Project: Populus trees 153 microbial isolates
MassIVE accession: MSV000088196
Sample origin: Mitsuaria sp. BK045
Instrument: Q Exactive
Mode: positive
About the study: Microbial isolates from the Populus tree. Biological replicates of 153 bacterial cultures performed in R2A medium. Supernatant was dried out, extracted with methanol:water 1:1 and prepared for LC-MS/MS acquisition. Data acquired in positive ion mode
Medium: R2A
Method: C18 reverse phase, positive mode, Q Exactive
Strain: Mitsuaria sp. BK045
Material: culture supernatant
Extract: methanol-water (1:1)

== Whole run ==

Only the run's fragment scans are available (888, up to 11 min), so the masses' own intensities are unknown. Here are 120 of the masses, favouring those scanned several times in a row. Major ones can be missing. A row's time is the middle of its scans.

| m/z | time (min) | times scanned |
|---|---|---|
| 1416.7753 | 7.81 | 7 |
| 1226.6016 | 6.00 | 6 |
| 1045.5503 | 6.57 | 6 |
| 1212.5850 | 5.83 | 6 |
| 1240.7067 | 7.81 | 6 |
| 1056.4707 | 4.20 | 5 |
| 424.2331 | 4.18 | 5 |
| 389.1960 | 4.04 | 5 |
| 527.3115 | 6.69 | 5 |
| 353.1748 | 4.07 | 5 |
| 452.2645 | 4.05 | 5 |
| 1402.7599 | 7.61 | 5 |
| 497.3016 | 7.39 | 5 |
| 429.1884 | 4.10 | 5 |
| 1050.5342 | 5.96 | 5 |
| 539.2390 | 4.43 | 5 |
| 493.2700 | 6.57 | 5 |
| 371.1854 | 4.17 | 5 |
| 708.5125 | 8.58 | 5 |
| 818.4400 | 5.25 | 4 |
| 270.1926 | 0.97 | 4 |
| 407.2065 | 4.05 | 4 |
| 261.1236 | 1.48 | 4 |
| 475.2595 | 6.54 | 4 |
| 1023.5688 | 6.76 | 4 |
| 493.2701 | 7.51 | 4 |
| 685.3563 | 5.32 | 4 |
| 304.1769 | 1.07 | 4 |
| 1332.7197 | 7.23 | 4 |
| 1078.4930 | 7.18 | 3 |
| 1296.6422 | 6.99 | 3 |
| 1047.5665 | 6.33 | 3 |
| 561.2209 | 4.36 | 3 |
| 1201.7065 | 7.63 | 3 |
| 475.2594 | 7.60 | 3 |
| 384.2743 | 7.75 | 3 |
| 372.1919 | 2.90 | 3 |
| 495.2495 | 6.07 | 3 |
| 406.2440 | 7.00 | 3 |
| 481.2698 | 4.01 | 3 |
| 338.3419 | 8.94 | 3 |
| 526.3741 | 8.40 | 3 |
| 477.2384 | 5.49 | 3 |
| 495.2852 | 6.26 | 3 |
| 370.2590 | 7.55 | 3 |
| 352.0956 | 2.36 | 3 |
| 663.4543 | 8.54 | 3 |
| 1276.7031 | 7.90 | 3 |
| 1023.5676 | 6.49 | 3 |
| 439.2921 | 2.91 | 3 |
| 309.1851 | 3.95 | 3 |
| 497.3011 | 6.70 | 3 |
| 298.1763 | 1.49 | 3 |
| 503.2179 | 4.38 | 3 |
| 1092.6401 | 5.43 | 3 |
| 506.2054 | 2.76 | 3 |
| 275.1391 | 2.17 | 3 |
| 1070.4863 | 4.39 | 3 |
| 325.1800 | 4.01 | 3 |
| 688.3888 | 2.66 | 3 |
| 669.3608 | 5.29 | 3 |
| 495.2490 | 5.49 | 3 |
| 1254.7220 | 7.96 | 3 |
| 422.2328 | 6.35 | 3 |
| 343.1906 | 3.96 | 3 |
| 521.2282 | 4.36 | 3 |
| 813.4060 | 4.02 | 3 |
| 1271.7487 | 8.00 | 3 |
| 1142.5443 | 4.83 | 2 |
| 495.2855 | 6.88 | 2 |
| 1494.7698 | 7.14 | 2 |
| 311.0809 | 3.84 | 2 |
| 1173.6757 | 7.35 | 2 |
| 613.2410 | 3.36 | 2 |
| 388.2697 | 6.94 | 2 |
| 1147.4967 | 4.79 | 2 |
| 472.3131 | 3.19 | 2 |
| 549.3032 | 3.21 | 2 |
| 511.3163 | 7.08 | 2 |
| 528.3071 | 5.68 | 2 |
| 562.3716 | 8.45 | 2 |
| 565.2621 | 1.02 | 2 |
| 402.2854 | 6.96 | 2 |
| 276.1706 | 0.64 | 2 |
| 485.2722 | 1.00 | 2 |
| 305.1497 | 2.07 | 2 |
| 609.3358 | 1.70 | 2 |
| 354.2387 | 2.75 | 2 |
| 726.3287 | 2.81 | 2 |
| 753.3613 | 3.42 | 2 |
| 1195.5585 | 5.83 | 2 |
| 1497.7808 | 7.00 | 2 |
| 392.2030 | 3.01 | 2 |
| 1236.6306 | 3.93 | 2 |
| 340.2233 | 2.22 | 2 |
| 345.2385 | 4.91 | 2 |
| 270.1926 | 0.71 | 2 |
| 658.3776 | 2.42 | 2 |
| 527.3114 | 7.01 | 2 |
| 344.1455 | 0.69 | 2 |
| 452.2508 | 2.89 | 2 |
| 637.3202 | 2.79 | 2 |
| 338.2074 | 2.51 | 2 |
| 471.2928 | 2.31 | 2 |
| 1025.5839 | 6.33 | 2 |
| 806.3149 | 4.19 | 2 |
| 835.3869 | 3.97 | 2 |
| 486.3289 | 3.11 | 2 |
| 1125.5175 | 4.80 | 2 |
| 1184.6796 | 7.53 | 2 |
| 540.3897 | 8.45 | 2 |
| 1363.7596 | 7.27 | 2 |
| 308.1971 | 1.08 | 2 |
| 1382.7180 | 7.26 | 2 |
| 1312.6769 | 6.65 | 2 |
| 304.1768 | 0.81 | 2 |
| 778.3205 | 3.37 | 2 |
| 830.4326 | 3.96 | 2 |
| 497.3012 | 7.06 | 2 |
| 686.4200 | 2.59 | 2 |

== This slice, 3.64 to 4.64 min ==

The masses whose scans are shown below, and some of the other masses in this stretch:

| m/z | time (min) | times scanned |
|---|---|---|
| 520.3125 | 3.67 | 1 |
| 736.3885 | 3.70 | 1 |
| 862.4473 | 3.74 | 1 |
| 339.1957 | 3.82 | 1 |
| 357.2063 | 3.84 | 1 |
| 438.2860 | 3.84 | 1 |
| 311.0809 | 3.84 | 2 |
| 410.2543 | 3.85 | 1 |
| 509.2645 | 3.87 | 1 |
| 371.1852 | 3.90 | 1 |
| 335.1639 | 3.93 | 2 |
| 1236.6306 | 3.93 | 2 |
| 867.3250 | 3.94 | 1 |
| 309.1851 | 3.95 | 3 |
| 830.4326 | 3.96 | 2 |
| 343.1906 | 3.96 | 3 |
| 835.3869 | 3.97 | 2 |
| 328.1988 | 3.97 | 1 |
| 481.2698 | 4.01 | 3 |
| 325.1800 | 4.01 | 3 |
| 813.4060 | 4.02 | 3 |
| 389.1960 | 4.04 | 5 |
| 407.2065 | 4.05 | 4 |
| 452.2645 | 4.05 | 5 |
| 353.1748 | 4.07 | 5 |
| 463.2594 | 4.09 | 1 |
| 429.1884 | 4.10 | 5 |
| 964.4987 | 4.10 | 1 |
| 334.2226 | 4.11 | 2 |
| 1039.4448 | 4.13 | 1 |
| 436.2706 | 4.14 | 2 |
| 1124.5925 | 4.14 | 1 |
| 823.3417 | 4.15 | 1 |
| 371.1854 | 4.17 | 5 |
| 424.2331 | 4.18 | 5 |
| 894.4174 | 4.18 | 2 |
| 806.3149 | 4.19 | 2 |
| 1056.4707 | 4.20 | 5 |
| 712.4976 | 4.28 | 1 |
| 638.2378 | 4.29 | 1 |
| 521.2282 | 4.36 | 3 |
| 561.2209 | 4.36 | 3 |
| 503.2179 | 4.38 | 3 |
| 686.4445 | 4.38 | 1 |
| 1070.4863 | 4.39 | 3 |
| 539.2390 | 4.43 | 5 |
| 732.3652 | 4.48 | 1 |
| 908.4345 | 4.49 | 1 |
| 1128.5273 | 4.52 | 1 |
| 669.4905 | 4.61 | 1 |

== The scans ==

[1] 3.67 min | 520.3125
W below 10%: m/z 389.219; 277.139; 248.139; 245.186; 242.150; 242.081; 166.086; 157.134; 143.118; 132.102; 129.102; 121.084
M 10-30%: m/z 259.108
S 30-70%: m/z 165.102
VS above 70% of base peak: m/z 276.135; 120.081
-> C26H42N5O6+; most likely C26H41N5O6 as [M+H]+. No structure assigned.
Annotated peaks: m/z 120.081 C8H10N+ | m/z 165.102 C9H13N2O+ | m/z 242.081 C14H12NO3+ | m/z 242.150 C11H20N3O3+ | m/z 245.186 C12H25N2O3+ | m/z 248.139 C13H18N3O2+ | m/z 259.108 C14H15N2O3+ | m/z 276.135 C14H18N3O3+ | m/z 389.219 C20H29N4O4+
Structure candidates for C26H41N5O6 [M+H]+, most likely first: CC(C)CC(NC(=O)C(CC(C)C)NC(=O)C(CCC(N)=O)NC(=O)C(N)Cc1ccccc1)C(=O)O (in silico) (0.05) | CCC(C)C(NC(=O)C(NC(=O)C(CCC(N)=O)NC(=O)C(N)Cc1ccccc1)C(C)CC)C(=O)O (in silico) (0.03) | CCC(C)C(NC(=O)C(CCC(N)=O)NC(=O)C(N)Cc1ccccc1)C(=O)NC(CC(C)C)C(=O)O (in silico) (0.03) | CCC(C)C(NC(=O)C(CC(C)C)NC(=O)C(CCC(N)=O)NC(=O)C(N)Cc1ccccc1)C(=O)O (in silico) (0.03) | not listed (0.86)

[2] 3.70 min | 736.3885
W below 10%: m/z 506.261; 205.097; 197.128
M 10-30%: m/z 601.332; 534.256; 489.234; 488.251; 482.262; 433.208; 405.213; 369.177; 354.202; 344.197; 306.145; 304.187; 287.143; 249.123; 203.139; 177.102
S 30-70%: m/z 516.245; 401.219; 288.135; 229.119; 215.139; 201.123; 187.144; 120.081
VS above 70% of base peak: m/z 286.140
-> C34H54N7O11+; most likely C34H53N7O11 as [M+H]+. No structure assigned. Likely class: Polypeptides.
Annotated peaks: m/z 120.081 C8H10N+ | m/z 177.102 C10H13N2O+ | m/z 187.144 C9H19N2O2+ | m/z 197.128 C10H17N2O2+ | m/z 201.123 C9H17N2O3+ | m/z 203.139 C9H19N2O3+ | m/z 205.097 C11H13N2O2+ | m/z 215.139 C10H19N2O3+ | m/z 229.119 C10H17N2O4+ | m/z 249.123 C13H17N2O3+ | m/z 286.140 C12H20N3O5+ | m/z 288.135 C15H18N3O3+ | m/z 304.187 C13H26N3O5+ | m/z 306.145 C15H20N3O4+ | m/z 344.197 C19H26N3O3+ | m/z 354.202 C17H28N3O5+ | m/z 534.256 C25H36N5O8+ | m/z 601.332 C29H49N2O11+

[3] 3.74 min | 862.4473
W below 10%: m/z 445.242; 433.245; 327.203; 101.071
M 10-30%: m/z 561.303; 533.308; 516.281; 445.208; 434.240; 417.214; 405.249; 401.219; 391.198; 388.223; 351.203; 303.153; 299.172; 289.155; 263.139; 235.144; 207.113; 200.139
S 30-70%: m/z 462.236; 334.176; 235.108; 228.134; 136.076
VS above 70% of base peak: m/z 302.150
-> Low-mass fragments fit 136.076 C8H10NO+, 101.071 C4H9N2O+.

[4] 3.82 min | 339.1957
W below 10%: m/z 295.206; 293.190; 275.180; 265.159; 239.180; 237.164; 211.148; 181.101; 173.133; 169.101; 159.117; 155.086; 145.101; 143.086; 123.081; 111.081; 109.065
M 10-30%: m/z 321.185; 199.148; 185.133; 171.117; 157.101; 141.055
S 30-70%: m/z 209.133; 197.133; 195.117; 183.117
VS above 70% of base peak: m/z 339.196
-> The ion is C22H27O3+.
Annotated peaks: m/z 109.065 C7H9O+ | m/z 111.081 C7H11O+ | m/z 123.081 C8H11O+ | m/z 141.055 C7H9O3+ | m/z 143.086 C11H11+ | m/z 145.101 C11H13+ | m/z 155.086 C12H11+ | m/z 157.101 C12H13+ | m/z 159.117 C12H15+ | m/z 169.101 C13H13+ | m/z 171.117 C13H15+ | m/z 173.133 C13H17+ | m/z 181.101 C14H13+ | m/z 183.117 C14H15+ | m/z 185.133 C14H17+ | m/z 195.117 C15H15+ | m/z 197.133 C15H17+ | m/z 199.148 C15H19+ | m/z 209.133 C16H17+ | m/z 211.148 C16H19+ | m/z 237.164 C18H21+ | m/z 239.180 C18H23+ | m/z 265.159 C19H21O+ | m/z 275.180 C21H23+ | m/z 293.190 C21H25O+ | m/z 295.206 C21H27O+ | m/z 321.185 C22H25O2+ | m/z 339.196 C22H27O3+ precursor

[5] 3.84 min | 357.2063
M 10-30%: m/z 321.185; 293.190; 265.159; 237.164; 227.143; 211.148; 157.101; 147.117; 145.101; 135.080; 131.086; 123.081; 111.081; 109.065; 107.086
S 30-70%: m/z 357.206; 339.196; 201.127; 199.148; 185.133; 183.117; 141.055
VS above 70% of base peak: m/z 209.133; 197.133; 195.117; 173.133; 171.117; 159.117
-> The ion is C22H29O4+.
Annotated peaks: m/z 107.086 C8H11+ | m/z 109.065 C7H9O+ | m/z 111.081 C7H11O+ | m/z 123.081 C8H11O+ | m/z 131.086 C10H11+ | m/z 135.080 C9H11O+ | m/z 141.055 C7H9O3+ | m/z 145.101 C11H13+ | m/z 147.117 C11H15+ | m/z 157.101 C12H13+ | m/z 159.117 C12H15+ | m/z 171.117 C13H15+ | m/z 173.133 C13H17+ | m/z 183.117 C14H15+ | m/z 185.133 C14H17+ | m/z 195.117 C15H15+ | m/z 197.133 C15H17+ | m/z 199.148 C15H19+ | m/z 201.127 C14H17O+ | m/z 209.133 C16H17+ | m/z 211.148 C16H19+ | m/z 227.143 C16H19O+ | m/z 237.164 C18H21+ | m/z 265.159 C19H21O+ | m/z 293.190 C21H25O+ | m/z 321.185 C22H25O2+ | m/z 339.196 C22H27O3+ | m/z 357.206 C22H29O4+ precursor

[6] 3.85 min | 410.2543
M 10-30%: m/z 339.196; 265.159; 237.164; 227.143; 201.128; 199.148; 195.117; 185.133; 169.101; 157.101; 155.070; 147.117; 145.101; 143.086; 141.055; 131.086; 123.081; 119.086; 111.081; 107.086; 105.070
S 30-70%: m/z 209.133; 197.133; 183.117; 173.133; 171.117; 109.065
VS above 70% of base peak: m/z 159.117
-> C22H36NO6+; most likely C22H32O6 as [M+NH4]+. No structure assigned.
Annotated peaks: m/z 105.070 C8H9+ | m/z 107.086 C8H11+ | m/z 109.065 C7H9O+ | m/z 111.081 C7H11O+ | m/z 119.086 C9H11+ | m/z 123.081 C8H11O+ | m/z 131.086 C10H11+ | m/z 141.055 C7H9O3+ | m/z 143.086 C11H11+ | m/z 145.101 C11H13+ | m/z 147.117 C11H15+ | m/z 155.070 C8H11O3+ | m/z 157.101 C12H13+ | m/z 159.117 C12H15+ | m/z 169.101 C13H13+ | m/z 171.117 C13H15+ | m/z 173.133 C13H17+ | m/z 183.117 C14H15+ | m/z 185.133 C14H17+ | m/z 195.117 C15H15+ | m/z 197.133 C15H17+ | m/z 199.148 C15H19+ | m/z 201.128 C14H17O+ | m/z 209.133 C16H17+ | m/z 265.159 C19H21O+ | m/z 339.196 C22H27O3+

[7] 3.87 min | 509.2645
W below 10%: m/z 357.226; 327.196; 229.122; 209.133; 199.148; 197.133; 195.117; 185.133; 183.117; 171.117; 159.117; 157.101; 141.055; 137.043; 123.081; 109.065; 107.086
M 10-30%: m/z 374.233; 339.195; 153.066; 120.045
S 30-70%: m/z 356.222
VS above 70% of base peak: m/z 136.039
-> C29H37N2O6+; most likely C29H36N2O6 as [M+H]+. No structure assigned.
Annotated peaks: m/z 120.045 C7H6NO+ | m/z 123.081 C8H11O+ | m/z 136.039 C7H6NO2+ | m/z 141.055 C7H9O3+ | m/z 153.066 C7H9N2O2+ | m/z 157.101 C12H13+ | m/z 159.117 C12H15+ | m/z 183.117 C14H15+ | m/z 185.133 C14H17+ | m/z 195.117 C15H15+ | m/z 197.133 C15H17+ | m/z 209.133 C16H17+ | m/z 327.196 C21H27O3+ | m/z 339.195 C22H27O3+ | m/z 356.222 C22H30NO3+ | m/z 374.233 C22H32NO4+

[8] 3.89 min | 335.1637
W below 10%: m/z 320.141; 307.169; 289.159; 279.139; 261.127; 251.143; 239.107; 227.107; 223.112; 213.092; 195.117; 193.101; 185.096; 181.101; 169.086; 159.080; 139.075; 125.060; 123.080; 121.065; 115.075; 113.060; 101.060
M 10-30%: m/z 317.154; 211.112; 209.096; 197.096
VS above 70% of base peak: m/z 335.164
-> The ion is C22H23O3+.
Annotated peaks: m/z 101.060 C5H9O2+ | m/z 113.060 C6H9O2+ | m/z 115.075 C6H11O2+ | m/z 121.065 C8H9O+ | m/z 123.080 C8H11O+ | m/z 125.060 C7H9O2+ | m/z 139.075 C8H11O2+ | m/z 159.080 C11H11O+ | m/z 169.086 C9H13O3+ | m/z 181.101 C14H13+ | m/z 185.096 C13H13O+ | m/z 193.101 C15H13+ | m/z 195.117 C15H15+ | m/z 197.096 C14H13O+ | m/z 209.096 C15H13O+ | m/z 211.112 C15H15O+ | m/z 213.092 C14H13O2+ | m/z 223.112 C16H15O+ | m/z 227.107 C15H15O2+ | m/z 239.107 C16H15O2+ | m/z 251.143 C18H19O+ | m/z 261.127 C19H17O+ | m/z 279.139 C19H19O2+ | m/z 289.159 C21H21O+ | m/z 307.169 C21H23O2+ | m/z 317.154 C22H21O2+ | m/z 320.141 C21H20O3+• | m/z 335.164 C22H23O3+ precursor

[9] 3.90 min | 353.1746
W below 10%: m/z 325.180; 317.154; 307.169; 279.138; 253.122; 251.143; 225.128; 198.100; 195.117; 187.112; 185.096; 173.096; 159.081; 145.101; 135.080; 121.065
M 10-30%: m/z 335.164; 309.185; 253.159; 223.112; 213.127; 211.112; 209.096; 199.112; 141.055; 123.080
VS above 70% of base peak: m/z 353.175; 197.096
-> The ion is C22H25O4+.
Annotated peaks: m/z 121.065 C8H9O+ | m/z 123.080 C8H11O+ | m/z 135.080 C9H11O+ | m/z 141.055 C7H9O3+ | m/z 145.101 C11H13+ | m/z 159.081 C11H11O+ | m/z 173.096 C12H13O+ | m/z 185.096 C13H13O+ | m/z 187.112 C13H15O+ | m/z 195.117 C15H15+ | m/z 197.096 C14H13O+ | m/z 199.112 C14H15O+ | m/z 209.096 C15H13O+ | m/z 211.112 C15H15O+ | m/z 213.127 C15H17O+ | m/z 223.112 C16H15O+ | m/z 225.128 C16H17O+ | m/z 251.143 C18H19O+ | m/z 253.122 C17H17O2+ | m/z 253.159 C18H21O+ | m/z 279.138 C19H19O2+ | m/z 307.169 C21H23O2+ | m/z 309.185 C21H25O2+ | m/z 317.154 C22H21O2+ | m/z 325.180 C21H25O3+ | m/z 335.164 C22H23O3+ | m/z 353.175 C22H25O4+ precursor

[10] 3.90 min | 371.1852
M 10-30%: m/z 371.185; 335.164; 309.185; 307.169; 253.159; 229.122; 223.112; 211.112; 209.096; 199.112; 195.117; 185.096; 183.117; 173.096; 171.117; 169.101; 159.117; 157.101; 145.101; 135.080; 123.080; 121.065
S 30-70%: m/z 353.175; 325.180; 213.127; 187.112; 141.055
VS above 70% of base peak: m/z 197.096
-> The ion is C22H27O5+.
Annotated peaks: m/z 121.065 C8H9O+ | m/z 123.080 C8H11O+ | m/z 135.080 C9H11O+ | m/z 141.055 C7H9O3+ | m/z 145.101 C11H13+ | m/z 157.101 C12H13+ | m/z 159.117 C12H15+ | m/z 169.101 C13H13+ | m/z 171.117 C13H15+ | m/z 173.096 C12H13O+ | m/z 183.117 C14H15+ | m/z 185.096 C13H13O+ | m/z 187.112 C13H15O+ | m/z 195.117 C15H15+ | m/z 197.096 C14H13O+ | m/z 199.112 C14H15O+ | m/z 209.096 C15H13O+ | m/z 211.112 C15H15O+ | m/z 213.127 C15H17O+ | m/z 223.112 C16H15O+ | m/z 229.122 C15H17O2+ | m/z 253.159 C18H21O+ | m/z 307.169 C21H23O2+ | m/z 309.185 C21H25O2+ | m/z 325.180 C21H25O3+ | m/z 335.164 C22H23O3+ | m/z 353.175 C22H25O4+ | m/z 371.185 C22H27O5+ precursor

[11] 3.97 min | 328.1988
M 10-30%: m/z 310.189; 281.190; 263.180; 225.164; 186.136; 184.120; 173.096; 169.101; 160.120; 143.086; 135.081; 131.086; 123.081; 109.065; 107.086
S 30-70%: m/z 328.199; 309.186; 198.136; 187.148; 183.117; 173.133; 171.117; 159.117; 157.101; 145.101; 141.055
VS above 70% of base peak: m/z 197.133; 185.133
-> Losses from the precursor: H2O to 310.189. Low-mass fragments fit 173.133 C13H17+, 171.117 C13H15+, 159.117 C12H15+, 157.101 C12H13+, 145.101 C11H13+, 143.086 C11H11+, 135.081 C9H11O+, 131.086 C10H11+, 123.081 C8H11O+, 109.065 C7H9O+, 107.086 C8H11+.

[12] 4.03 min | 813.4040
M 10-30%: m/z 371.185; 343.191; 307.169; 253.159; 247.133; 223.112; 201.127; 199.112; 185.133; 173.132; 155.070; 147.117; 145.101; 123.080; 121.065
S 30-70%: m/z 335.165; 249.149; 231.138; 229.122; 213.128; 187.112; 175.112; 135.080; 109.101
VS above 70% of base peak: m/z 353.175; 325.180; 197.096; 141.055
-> Best ion formula, uncertain: C44H61O14+.
Annotated peaks: m/z 109.101 C8H13+ | m/z 121.065 C8H9O+ | m/z 123.080 C8H11O+ | m/z 135.080 C9H11O+ | m/z 141.055 C7H9O3+ | m/z 145.101 C11H13+ | m/z 147.117 C11H15+ | m/z 155.070 C8H11O3+ | m/z 173.132 C13H17+ | m/z 175.112 C12H15O+ | m/z 185.133 C14H17+ | m/z 187.112 C13H15O+ | m/z 197.096 C14H13O+ | m/z 199.112 C14H15O+ | m/z 201.127 C14H17O+ | m/z 213.128 C15H17O+ | m/z 223.112 C16H15O+ | m/z 229.122 C15H17O2+ | m/z 231.138 C15H19O2+ | m/z 247.133 C15H19O3+ | m/z 249.149 C15H21O3+ | m/z 253.159 C18H21O+ | m/z 307.169 C21H23O2+ | m/z 325.180 C21H25O3+ | m/z 335.165 C22H23O3+ | m/z 343.191 C21H27O4+ | m/z 353.175 C22H25O4+ | m/z 371.185 C22H27O5+

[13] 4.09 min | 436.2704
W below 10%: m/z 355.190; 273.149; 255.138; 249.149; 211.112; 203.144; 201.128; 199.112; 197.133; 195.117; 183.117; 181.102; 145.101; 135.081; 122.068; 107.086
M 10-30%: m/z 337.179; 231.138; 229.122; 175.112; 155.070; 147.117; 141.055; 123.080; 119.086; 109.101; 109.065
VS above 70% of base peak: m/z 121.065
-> Best ion formula, uncertain: C24H38NO6+.
Annotated peaks: m/z 107.086 C8H11+ | m/z 109.065 C7H9O+ | m/z 109.101 C8H13+ | m/z 119.086 C9H11+ | m/z 121.065 C8H9O+ | m/z 123.080 C8H11O+ | m/z 135.081 C9H11O+ | m/z 141.055 C7H9O3+ | m/z 145.101 C11H13+ | m/z 147.117 C11H15+ | m/z 155.070 C8H11O3+ | m/z 175.112 C12H15O+ | m/z 181.102 C14H13+ | m/z 183.117 C14H15+ | m/z 195.117 C15H15+ | m/z 197.133 C15H17+ | m/z 199.112 C14H15O+ | m/z 201.128 C14H17O+ | m/z 203.144 C14H19O+ | m/z 211.112 C15H15O+ | m/z 229.122 C15H17O2+ | m/z 231.138 C15H19O2+ | m/z 249.149 C15H21O3+ | m/z 273.149 C17H21O3+ | m/z 337.179 C22H25O3+ | m/z 355.190 C22H27O4+

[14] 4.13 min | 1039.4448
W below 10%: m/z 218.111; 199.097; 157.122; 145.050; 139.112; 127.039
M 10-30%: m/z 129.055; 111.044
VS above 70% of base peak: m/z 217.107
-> Low-mass fragments fit 157.122 C9H17O2+, 145.050 C6H9O4+, 129.055 C6H9O3+, 111.044 C6H7O2+.

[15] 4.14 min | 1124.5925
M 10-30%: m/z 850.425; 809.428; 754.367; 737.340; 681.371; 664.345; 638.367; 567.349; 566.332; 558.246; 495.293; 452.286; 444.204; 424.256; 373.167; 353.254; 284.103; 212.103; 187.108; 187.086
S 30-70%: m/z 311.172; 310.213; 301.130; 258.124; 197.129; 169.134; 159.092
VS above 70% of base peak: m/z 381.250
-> Low-mass fragments fit 169.134 C9H17N2O+, 159.092 C10H11N2+.

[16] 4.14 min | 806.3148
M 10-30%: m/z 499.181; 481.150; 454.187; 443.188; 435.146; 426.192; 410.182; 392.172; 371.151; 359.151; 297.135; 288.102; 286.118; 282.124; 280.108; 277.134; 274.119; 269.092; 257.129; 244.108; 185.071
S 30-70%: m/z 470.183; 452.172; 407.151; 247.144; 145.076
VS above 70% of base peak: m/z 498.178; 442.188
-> Low-mass fragments fit 145.076 C9H9N2+.

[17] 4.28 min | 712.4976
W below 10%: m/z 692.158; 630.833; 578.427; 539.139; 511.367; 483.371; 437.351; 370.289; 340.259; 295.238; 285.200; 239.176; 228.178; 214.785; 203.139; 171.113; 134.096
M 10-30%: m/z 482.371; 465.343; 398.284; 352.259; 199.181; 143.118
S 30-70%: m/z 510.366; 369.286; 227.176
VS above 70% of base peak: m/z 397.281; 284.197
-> Low-mass fragments fit 143.118 C7H15N2O+, 134.096 C9H12N+.

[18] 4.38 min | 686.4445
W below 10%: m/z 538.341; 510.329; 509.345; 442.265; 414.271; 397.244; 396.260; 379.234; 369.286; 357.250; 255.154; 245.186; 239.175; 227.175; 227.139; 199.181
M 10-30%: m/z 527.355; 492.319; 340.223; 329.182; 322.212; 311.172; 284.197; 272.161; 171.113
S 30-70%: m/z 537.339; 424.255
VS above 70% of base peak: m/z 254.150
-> Low-mass fragments fit 171.113 C8H15N2O2+.

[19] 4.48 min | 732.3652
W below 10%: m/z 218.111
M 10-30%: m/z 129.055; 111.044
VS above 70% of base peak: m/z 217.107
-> Low-mass fragments fit 129.055 C6H9O3+, 111.044 C6H7O2+.

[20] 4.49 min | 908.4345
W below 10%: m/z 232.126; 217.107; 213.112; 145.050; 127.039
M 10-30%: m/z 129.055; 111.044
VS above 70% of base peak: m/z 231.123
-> Low-mass fragments fit 145.050 C6H9O4+, 129.055 C6H9O3+, 111.044 C6H7O2+.

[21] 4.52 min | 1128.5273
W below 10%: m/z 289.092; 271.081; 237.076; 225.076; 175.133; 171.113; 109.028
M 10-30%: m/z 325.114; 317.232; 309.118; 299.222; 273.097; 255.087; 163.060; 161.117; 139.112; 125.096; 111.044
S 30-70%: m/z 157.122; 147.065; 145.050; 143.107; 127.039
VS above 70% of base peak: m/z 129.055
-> Low-mass fragments fit 163.060 C6H11O5+, 161.117 C8H17O3+, 157.122 C9H17O2+, 147.065 C6H11O4+, 145.050 C6H9O4+, 143.107 C8H15O2+, 139.112 C9H15O+, 129.055 C6H9O3+, 127.039 C6H7O3+, 125.096 C8H13O+, 111.044 C6H7O2+, 109.028 C6H5O2+.

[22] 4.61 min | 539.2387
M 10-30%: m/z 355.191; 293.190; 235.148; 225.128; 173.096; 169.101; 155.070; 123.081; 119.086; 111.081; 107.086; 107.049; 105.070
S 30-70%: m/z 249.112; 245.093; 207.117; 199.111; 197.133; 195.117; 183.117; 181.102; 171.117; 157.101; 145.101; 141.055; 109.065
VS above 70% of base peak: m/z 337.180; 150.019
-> Low-mass fragments fit 171.117 C13H15+, 169.101 C13H13+, 157.101 C12H13+, 155.070 C8H11O3+, 145.101 C11H13+, 141.055 C7H9O3+, 123.081 C8H11O+, 119.086 C9H11+, 111.081 C7H11O+, 109.065 C7H9O+, 107.086 C8H11+, 107.049 C7H7O+, 105.070 C8H9+. Formula candidates: C29H35N2O8+ 0.35.

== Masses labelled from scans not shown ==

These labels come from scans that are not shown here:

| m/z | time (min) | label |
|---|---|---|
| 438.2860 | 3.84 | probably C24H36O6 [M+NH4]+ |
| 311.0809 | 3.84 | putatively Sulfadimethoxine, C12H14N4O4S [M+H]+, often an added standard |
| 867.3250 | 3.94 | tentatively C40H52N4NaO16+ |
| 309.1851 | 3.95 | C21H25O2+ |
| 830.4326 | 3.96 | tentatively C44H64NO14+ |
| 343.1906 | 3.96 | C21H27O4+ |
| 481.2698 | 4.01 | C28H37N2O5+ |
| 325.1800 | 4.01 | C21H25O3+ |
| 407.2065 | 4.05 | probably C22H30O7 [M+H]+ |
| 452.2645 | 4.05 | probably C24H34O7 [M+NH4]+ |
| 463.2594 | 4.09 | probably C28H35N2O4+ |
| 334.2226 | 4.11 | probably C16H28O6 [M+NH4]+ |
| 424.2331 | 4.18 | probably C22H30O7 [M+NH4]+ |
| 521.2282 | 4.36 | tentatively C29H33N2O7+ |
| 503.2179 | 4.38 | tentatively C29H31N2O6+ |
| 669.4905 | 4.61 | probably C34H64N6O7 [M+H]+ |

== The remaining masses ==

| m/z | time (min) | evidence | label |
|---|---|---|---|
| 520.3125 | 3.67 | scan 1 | probably C26H41N5O6 [M+H]+ |
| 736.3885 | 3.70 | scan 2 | probably C34H53N7O11 [M+H]+ |
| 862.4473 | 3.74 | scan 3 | unknown |
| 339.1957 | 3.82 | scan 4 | C22H27O3+ |
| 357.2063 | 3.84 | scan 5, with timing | probably [M+H-2H2O]+ of the molecule that gives 410.2543 (C22H32O6) |
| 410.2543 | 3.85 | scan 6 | probably C22H32O6 [M+NH4]+ |
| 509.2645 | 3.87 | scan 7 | probably C29H36N2O6 [M+H]+ |
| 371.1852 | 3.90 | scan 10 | C22H27O5+ |
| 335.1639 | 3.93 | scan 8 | C22H23O3+ |
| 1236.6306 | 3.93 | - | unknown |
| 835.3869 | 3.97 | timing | probably [2M+Na]+ of the molecule that gives 407.2065 (C22H30O7) |
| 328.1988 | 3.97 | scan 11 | unknown |
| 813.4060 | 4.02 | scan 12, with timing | probably [2M+H]+ of the molecule that gives 407.2065 (C22H30O7) |
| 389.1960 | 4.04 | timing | probably [M+H-H2O]+ of the molecule that gives 407.2065 (C22H30O7) |
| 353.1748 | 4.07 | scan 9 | C22H25O4+ |
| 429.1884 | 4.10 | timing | probably [M+Na]+ of the molecule that gives 407.2065 (C22H30O7) |
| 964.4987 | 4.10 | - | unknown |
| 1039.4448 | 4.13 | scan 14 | unknown |
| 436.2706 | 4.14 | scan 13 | tentatively C24H38NO6+ |
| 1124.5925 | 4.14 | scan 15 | unknown |
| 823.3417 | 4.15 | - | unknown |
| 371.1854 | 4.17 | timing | probably [M+H-2H2O]+ of the molecule that gives 424.2331 (C22H30O7) |
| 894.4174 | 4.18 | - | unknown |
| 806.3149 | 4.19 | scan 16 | unknown |
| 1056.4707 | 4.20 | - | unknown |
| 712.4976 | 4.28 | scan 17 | unknown |
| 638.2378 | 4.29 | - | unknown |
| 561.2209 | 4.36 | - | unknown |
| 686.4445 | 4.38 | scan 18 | unknown |
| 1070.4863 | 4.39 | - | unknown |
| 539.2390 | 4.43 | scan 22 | unknown |
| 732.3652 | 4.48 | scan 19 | unknown |
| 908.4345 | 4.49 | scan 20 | unknown |
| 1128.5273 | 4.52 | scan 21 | unknown |

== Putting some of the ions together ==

- At 3.85 min, 2 masses probably come from one molecule, C22H32O6: 410.2543 [M+NH4]+ and 357.2063 [M+H-2H2O]+.
- At 4.05 min, 5 masses probably come from one molecule, C22H30O7: 407.2065 [M+H]+, 429.1884 [M+Na]+, 389.1960 [M+H-H2O]+, 813.4060 [2M+H]+ and 835.3869 [2M+Na]+.
- At 4.18 min, 2 masses probably come from one molecule, C22H30O7: 424.2331 [M+NH4]+ and 371.1854 [M+H-2H2O]+.